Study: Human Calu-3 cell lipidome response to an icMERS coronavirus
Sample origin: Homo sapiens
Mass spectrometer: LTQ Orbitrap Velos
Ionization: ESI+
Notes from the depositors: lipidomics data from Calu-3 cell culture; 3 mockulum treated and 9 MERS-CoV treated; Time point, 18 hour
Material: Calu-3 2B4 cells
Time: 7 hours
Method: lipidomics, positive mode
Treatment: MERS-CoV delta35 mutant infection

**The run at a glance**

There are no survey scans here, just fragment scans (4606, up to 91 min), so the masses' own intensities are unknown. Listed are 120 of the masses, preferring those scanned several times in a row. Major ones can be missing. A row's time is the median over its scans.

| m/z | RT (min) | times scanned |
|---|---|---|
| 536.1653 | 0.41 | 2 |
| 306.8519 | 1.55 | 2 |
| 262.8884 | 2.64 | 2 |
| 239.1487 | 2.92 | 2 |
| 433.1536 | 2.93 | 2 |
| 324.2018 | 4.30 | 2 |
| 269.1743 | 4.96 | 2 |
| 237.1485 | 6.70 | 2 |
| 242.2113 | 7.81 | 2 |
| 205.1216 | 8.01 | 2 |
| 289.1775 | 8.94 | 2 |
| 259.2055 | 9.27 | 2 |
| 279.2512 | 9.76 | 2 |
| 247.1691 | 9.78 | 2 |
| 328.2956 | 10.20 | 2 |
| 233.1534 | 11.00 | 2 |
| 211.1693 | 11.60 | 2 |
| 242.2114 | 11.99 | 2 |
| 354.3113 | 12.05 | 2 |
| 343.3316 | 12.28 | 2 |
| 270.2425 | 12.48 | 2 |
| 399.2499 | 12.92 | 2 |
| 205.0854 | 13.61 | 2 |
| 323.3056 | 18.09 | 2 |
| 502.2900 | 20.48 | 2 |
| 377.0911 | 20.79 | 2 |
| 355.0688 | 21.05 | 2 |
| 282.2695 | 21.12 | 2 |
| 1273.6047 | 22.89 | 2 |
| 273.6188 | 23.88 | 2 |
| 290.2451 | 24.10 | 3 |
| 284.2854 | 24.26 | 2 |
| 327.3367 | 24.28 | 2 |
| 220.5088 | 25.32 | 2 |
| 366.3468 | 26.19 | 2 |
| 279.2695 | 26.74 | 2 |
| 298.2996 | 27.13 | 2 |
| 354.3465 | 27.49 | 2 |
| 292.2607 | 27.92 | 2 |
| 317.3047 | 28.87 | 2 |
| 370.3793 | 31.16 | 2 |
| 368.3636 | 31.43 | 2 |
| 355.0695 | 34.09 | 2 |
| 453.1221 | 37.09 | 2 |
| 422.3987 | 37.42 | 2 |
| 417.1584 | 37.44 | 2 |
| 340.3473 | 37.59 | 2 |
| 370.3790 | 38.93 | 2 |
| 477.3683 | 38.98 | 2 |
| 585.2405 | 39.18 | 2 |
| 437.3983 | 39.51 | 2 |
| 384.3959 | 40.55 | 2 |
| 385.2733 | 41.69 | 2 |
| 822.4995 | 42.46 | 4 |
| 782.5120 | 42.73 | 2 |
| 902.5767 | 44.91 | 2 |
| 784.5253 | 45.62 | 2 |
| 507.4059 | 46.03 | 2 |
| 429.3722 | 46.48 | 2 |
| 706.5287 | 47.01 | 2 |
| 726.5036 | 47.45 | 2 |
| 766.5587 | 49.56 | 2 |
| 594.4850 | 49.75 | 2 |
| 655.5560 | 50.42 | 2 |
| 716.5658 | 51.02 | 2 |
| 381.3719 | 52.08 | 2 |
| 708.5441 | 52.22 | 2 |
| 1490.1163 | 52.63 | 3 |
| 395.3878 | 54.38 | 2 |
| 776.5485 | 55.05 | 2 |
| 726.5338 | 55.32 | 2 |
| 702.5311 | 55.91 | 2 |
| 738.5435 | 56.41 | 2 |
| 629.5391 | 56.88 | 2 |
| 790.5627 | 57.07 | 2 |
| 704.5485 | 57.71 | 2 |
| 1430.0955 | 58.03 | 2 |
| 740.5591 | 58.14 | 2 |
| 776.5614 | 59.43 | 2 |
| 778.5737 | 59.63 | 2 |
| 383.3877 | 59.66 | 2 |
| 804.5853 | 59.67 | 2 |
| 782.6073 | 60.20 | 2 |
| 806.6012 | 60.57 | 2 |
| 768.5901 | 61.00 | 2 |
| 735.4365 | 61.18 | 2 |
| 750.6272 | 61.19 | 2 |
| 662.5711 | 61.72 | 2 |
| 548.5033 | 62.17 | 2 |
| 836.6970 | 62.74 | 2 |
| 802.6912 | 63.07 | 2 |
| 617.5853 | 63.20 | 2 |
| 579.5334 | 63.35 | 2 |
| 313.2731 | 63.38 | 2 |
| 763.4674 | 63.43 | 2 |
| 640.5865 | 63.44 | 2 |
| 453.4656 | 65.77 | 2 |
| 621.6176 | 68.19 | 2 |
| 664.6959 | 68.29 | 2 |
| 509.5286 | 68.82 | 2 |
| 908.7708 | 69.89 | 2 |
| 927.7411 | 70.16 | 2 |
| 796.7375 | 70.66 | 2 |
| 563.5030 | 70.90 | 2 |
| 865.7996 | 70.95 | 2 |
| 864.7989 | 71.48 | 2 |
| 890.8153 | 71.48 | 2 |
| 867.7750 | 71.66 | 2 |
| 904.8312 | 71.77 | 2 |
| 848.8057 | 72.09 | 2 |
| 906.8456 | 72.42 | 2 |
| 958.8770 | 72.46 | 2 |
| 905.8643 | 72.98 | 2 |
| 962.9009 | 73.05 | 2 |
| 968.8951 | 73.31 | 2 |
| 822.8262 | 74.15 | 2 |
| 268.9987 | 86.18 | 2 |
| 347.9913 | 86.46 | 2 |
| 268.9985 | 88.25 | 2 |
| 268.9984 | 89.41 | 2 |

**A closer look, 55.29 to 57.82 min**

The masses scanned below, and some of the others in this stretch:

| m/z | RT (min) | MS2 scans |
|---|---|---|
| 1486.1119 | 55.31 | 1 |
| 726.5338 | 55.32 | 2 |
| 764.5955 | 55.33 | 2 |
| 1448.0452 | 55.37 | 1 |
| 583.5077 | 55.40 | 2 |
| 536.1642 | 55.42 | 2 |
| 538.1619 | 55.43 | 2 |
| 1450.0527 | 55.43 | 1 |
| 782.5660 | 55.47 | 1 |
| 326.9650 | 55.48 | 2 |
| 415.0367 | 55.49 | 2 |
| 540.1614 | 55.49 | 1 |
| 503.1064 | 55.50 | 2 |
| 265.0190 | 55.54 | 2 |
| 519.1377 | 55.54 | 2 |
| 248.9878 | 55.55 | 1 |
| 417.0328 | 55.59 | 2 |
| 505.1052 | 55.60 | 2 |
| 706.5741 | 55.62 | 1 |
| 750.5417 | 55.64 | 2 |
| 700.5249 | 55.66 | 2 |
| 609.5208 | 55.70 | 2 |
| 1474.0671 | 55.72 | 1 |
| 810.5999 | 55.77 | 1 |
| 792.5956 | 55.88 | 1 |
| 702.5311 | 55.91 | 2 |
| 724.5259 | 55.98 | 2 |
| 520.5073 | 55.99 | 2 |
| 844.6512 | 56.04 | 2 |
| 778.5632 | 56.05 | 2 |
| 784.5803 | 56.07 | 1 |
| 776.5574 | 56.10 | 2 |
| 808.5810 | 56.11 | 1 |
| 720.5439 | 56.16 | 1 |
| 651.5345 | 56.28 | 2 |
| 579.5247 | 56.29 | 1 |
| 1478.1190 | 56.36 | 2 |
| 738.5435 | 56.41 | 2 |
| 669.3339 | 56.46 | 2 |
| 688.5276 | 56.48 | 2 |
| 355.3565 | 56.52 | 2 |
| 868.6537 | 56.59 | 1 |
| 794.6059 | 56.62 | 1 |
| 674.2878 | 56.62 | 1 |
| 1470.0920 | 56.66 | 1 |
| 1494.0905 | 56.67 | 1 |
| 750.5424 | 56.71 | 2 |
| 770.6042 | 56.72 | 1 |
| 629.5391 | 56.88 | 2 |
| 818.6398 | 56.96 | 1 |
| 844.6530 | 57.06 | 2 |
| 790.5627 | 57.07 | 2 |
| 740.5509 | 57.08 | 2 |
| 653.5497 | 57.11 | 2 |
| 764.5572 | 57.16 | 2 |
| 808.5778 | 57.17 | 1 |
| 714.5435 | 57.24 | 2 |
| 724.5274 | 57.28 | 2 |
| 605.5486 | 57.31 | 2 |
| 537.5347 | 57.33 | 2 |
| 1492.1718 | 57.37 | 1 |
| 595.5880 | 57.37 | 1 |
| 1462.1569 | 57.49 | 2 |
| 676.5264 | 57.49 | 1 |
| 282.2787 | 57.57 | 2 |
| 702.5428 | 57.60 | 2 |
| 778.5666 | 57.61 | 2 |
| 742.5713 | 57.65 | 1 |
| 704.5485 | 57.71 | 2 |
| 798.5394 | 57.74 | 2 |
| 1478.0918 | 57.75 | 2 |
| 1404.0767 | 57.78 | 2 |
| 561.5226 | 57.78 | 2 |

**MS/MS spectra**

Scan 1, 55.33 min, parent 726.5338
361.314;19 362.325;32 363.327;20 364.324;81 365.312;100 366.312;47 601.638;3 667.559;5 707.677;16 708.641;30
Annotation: Best ion formula, uncertain: C41H75NO7P+. The selected precursor is its M+2 isotope peak.

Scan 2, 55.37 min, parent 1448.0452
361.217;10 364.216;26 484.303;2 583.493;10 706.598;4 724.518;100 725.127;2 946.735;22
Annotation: Best ion formula, uncertain: C82H149N2O14P2+. This ion alone may not settle the call. Some main peaks are unassigned, so the spectrum may be mixed.

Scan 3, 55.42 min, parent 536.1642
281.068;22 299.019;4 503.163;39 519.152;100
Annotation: Reads as siloxane background ion. This scan alone may not settle the call.

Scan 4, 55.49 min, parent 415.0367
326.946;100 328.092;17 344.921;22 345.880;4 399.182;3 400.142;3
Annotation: Reads as inorganic or metal-containing ion.

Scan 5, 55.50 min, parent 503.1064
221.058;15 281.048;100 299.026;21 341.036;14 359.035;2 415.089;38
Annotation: Reads as siloxane background ion. This scan alone may not settle the call.

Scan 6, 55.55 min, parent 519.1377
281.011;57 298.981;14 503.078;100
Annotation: Reads as siloxane background ion. This scan alone may not settle the call.

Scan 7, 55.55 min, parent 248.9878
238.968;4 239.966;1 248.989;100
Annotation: Reads as inorganic or metal-containing ion.

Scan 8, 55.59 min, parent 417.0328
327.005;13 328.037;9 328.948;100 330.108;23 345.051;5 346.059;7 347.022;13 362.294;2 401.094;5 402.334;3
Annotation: Reads as inorganic or metal-containing ion. This scan alone may not settle the call.

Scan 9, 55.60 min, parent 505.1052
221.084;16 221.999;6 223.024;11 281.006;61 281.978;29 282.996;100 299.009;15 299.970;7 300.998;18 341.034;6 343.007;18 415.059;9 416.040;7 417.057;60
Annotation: Reads as siloxane background ion. This scan alone may not settle the call.

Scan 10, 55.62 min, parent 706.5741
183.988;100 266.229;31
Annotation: Best ion formula, uncertain: C39H81NO7P+. This scan alone may not settle the call.

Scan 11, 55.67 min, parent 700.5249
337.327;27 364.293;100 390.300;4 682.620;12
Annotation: The ion is C39H75NO7P+. This scan alone may not settle the call. Some main peaks are unassigned, so the spectrum may be mixed.

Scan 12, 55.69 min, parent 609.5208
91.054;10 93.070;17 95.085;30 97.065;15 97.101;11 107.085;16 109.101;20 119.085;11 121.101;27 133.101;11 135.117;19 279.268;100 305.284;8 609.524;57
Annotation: Low-mass fragments fit 135.117 C10H15+, 133.101 C10H13+, 121.101 C9H13+, 119.085 C9H11+, 109.101 C8H13+, 107.085 C8H11+, 97.101 C7H13+, 97.065 C6H9O+, 95.085 C7H11+, 93.070 C7H9+, 91.054 C7H7+. Formula candidates: C36H69N2O5+ 0.49.

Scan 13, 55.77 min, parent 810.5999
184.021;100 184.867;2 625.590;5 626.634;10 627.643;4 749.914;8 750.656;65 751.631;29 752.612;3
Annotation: Best ion formula, uncertain: C46H85NO8P+.

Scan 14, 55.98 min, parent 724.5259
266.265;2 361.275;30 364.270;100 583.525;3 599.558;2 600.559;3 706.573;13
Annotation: Best ion formula, uncertain: C41H75NO7P+.

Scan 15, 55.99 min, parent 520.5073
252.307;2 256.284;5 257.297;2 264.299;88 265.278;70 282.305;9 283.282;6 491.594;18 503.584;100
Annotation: The ion is C34H66NO2+. This scan alone may not settle the call. Some main peaks are unassigned, so the spectrum may be mixed.

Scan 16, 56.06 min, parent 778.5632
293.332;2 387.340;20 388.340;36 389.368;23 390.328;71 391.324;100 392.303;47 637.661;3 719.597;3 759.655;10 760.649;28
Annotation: Best ion formula, uncertain: C45H79NO7P+. The selected precursor is its M+2 isotope peak.

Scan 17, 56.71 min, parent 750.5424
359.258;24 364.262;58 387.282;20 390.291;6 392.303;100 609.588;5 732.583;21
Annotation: The ion is C43H77NO7P+. Likely class: Glycerophospholipids.
Peak formulas, by exact mass:
  359.258 C23H35O3+

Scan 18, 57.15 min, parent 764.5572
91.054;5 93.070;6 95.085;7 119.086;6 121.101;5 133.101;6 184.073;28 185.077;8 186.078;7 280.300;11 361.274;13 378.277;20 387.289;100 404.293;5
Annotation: The ion is C44H79NO7P+. Likely class: Glycerophospholipids.
Peak formulas, by exact mass:
  91.054 C7H7+
  93.070 C7H9+
  95.085 C7H11+
  119.086 C9H11+
  121.101 C9H13+
  133.101 C10H13+
  184.073 C5H15NO4P+
  280.300 C19H38N+
  361.274 C23H37O3+
  378.277 C19H41NO4P+
  387.289 C25H39O3+
  404.293 C21H43NO4P+

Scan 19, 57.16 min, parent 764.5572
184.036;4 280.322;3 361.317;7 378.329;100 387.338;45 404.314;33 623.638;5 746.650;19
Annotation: A weak lead: PC 36:4, C44H80NO8P, [M+H-H2O]+.
Peak formulas, by exact mass:
  404.314 C25H42NO3+

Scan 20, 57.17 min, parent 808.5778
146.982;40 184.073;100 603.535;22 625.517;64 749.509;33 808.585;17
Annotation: Best ion formula, uncertain: C44H84NNaO8P+. Likely class: Glycerophospholipids. This scan alone may not settle the call.
Peak formulas, by exact mass:
  146.982 C2H5NaO4P+
  603.535 C39H71O4+
  749.509 C41H75NaO8P+ (loss of C3H9N)
  808.585 precursor

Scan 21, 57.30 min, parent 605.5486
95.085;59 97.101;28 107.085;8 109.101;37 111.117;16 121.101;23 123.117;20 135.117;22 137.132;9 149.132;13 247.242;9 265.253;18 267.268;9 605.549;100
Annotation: Ion C39H73O4+, likely [M+H-H2O]+ of C39H74O5; structure open. Likely class: Glycerolipids.
Peak formulas, by exact mass:
  95.085 C7H11+
  97.101 C7H13+
  107.085 C8H11+
  109.101 C8H13+
  111.117 C8H15+
  121.101 C9H13+
  123.117 C9H15+
  135.117 C10H15+
  137.132 C10H17+
  149.132 C11H17+
  247.242 C18H31+
  265.253 C18H33O+
  267.268 C18H35O+
  605.549 precursor

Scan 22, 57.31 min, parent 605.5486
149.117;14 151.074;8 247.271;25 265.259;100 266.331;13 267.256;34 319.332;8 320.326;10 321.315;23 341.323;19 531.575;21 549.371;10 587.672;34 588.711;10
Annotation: The ion is C39H73O4+. This scan alone may not settle the call.

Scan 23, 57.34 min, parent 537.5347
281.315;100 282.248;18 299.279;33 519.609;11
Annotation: Best ion formula, uncertain: C34H69N2O2+. This scan alone may not settle the call. Some main peaks are unassigned, so the spectrum may be mixed.

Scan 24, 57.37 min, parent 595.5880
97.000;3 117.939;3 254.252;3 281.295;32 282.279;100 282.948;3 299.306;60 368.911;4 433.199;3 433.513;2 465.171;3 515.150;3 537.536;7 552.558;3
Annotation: Formula candidates: C36H75N4O2+ 0.27.

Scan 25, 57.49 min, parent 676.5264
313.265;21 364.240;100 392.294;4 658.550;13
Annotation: Likely the lipid PE O-32:1 (C37H74NO7P, [M+H]+).

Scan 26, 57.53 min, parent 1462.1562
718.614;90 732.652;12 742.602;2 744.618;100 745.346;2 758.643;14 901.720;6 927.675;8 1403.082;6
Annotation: Best ion formula, uncertain: C80H164N2NaO14P2+. This ion alone may not settle the call. Some main peaks are unassigned, so the spectrum may be mixed.

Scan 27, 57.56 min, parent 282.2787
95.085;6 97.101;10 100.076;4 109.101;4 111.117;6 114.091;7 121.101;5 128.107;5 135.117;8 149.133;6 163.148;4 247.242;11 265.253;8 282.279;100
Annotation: C18H35NO, seen as [M+H]+: FA 18:1 amide. Double-bond position and branching are not determined.
Peak formulas, by exact mass:
  95.085 C7H11+
  97.101 C7H13+
  100.076 C5H10NO+
  109.101 C8H13+
  111.117 C8H15+
  114.091 C6H12NO+
  121.101 C9H13+
  128.107 C7H14NO+
  135.117 C10H15+
  149.133 C11H17+
  247.242 C18H31+ (loss of H2O + NH3)
  265.253 C18H33O+ (loss of NH3)
  282.279 precursor

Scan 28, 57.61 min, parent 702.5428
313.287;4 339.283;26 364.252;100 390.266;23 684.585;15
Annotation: The ion is C39H77NO7P+. Likely class: Glycerophospholipids.

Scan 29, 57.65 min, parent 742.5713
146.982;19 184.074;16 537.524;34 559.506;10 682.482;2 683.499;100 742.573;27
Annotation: Best ion formula, uncertain: C40H82NNaO7P+. Likely class: Glycerophospholipids.
Peak formulas, by exact mass:
  146.982 C2H5NaO4P+
  537.524 C35H69O3+
  683.499 C37H73NaO7P+ (loss of C3H9N)
  742.573 precursor

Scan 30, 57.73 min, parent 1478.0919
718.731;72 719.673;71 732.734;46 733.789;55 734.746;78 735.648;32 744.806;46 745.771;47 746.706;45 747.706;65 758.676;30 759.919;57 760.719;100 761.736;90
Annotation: Best ion formula, uncertain: C82H156N2NaO14P2+. This ion alone may not settle the call. Some main peaks are unassigned, so the spectrum may be mixed.

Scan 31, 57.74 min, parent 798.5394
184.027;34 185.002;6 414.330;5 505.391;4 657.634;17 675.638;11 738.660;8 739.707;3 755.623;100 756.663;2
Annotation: Best ion formula, uncertain: C45H78NNaO7P+. This scan alone may not settle the call. Some main peaks are unassigned, so the spectrum may be mixed.

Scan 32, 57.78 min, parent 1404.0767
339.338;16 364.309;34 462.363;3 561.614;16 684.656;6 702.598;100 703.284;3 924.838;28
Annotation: Best ion formula, uncertain: C78H153N2O14P2+. This ion alone may not settle the call. Some main peaks are unassigned, so the spectrum may be mixed.

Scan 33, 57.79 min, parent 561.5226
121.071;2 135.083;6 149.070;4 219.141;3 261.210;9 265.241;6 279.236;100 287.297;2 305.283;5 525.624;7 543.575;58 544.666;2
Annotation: Best ion formula, uncertain: C37H69O3+. This scan alone may not settle the call. Some main peaks are unassigned, so the spectrum may be mixed.

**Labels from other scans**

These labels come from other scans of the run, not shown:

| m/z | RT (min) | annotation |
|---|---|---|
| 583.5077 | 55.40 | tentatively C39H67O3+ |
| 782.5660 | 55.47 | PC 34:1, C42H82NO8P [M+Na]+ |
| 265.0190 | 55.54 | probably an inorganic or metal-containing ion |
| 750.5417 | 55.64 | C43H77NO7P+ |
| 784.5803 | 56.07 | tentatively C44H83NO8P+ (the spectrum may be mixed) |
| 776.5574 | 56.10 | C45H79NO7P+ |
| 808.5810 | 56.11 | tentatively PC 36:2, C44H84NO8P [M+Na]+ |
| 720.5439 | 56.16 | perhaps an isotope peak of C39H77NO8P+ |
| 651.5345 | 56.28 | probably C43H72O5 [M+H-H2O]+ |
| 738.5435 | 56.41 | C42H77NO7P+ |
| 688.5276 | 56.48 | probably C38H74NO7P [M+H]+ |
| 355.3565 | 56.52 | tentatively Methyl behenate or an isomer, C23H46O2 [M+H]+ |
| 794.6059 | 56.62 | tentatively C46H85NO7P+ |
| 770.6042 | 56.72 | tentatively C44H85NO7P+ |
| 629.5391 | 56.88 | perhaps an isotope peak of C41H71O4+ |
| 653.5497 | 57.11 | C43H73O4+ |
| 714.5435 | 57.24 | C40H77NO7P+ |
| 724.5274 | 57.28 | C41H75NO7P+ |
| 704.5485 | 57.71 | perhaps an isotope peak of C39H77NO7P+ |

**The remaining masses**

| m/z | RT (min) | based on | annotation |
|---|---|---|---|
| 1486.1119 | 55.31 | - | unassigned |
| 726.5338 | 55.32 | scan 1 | perhaps an isotope peak of C41H75NO7P+ |
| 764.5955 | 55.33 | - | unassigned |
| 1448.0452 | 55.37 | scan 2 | tentatively C82H149N2O14P2+ (the spectrum may be mixed) |
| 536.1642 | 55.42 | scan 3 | probably a siloxane background ion |
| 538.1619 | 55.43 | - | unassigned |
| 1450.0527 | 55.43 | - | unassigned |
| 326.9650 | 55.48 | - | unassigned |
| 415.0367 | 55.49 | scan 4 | probably an inorganic or metal-containing ion |
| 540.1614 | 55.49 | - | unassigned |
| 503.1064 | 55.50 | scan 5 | probably a siloxane background ion |
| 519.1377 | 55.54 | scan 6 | probably a siloxane background ion |
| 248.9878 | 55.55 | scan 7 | probably an inorganic or metal-containing ion |
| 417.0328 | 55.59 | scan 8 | probably an inorganic or metal-containing ion |
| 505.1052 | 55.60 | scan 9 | probably a siloxane background ion |
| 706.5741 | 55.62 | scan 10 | tentatively C39H81NO7P+ |
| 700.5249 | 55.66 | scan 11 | probably C39H75NO7P+ (the spectrum may be mixed) |
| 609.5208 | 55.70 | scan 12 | unassigned |
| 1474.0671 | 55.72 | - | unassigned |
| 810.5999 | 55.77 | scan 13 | tentatively C46H85NO8P+ |
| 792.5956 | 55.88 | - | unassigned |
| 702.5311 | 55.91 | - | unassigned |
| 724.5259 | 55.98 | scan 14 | tentatively C41H75NO7P+ |
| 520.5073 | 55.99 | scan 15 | probably C34H66NO2+ (the spectrum may be mixed) |
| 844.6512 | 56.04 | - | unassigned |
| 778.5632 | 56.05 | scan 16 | perhaps an isotope peak of C45H79NO7P+ |
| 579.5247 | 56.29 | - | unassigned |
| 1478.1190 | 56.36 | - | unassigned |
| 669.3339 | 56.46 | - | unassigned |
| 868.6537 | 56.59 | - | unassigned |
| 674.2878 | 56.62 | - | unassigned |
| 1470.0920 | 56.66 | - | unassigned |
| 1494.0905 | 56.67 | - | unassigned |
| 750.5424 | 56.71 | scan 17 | C43H77NO7P+ |
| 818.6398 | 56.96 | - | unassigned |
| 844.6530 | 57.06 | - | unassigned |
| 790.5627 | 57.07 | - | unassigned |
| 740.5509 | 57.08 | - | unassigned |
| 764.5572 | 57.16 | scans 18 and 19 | tentatively PC 36:4, C44H80NO8P [M+H-H2O]+ |
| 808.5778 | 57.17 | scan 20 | tentatively C44H84NNaO8P+ |
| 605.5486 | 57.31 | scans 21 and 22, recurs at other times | probably C39H74O5 [M+H-H2O]+ (perhaps background, or a peak's tail) |
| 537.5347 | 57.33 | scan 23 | tentatively C34H69N2O2+ (the spectrum may be mixed) |
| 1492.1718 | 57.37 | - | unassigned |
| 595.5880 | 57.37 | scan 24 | unassigned |
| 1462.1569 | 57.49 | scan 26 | tentatively C80H164N2NaO14P2+ (the spectrum may be mixed) |
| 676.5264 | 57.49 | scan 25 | likely PE O-32:1, C37H74NO7P [M+H]+ |
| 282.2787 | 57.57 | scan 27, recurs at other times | putatively FA 18:1 amide, C18H35NO [M+H]+, usually a lab contaminant (perhaps background, or a peak's tail) |
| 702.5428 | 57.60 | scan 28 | C39H77NO7P+ |
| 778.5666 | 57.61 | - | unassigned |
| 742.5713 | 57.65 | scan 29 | tentatively C40H82NNaO7P+ |
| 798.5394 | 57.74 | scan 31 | tentatively C45H78NNaO7P+ (the spectrum may be mixed) |
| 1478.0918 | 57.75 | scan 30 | tentatively C82H156N2NaO14P2+ (the spectrum may be mixed) |
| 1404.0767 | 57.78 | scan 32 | tentatively C78H153N2O14P2+ (the spectrum may be mixed) |
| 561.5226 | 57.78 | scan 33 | tentatively C37H69O3+ (the spectrum may be mixed) |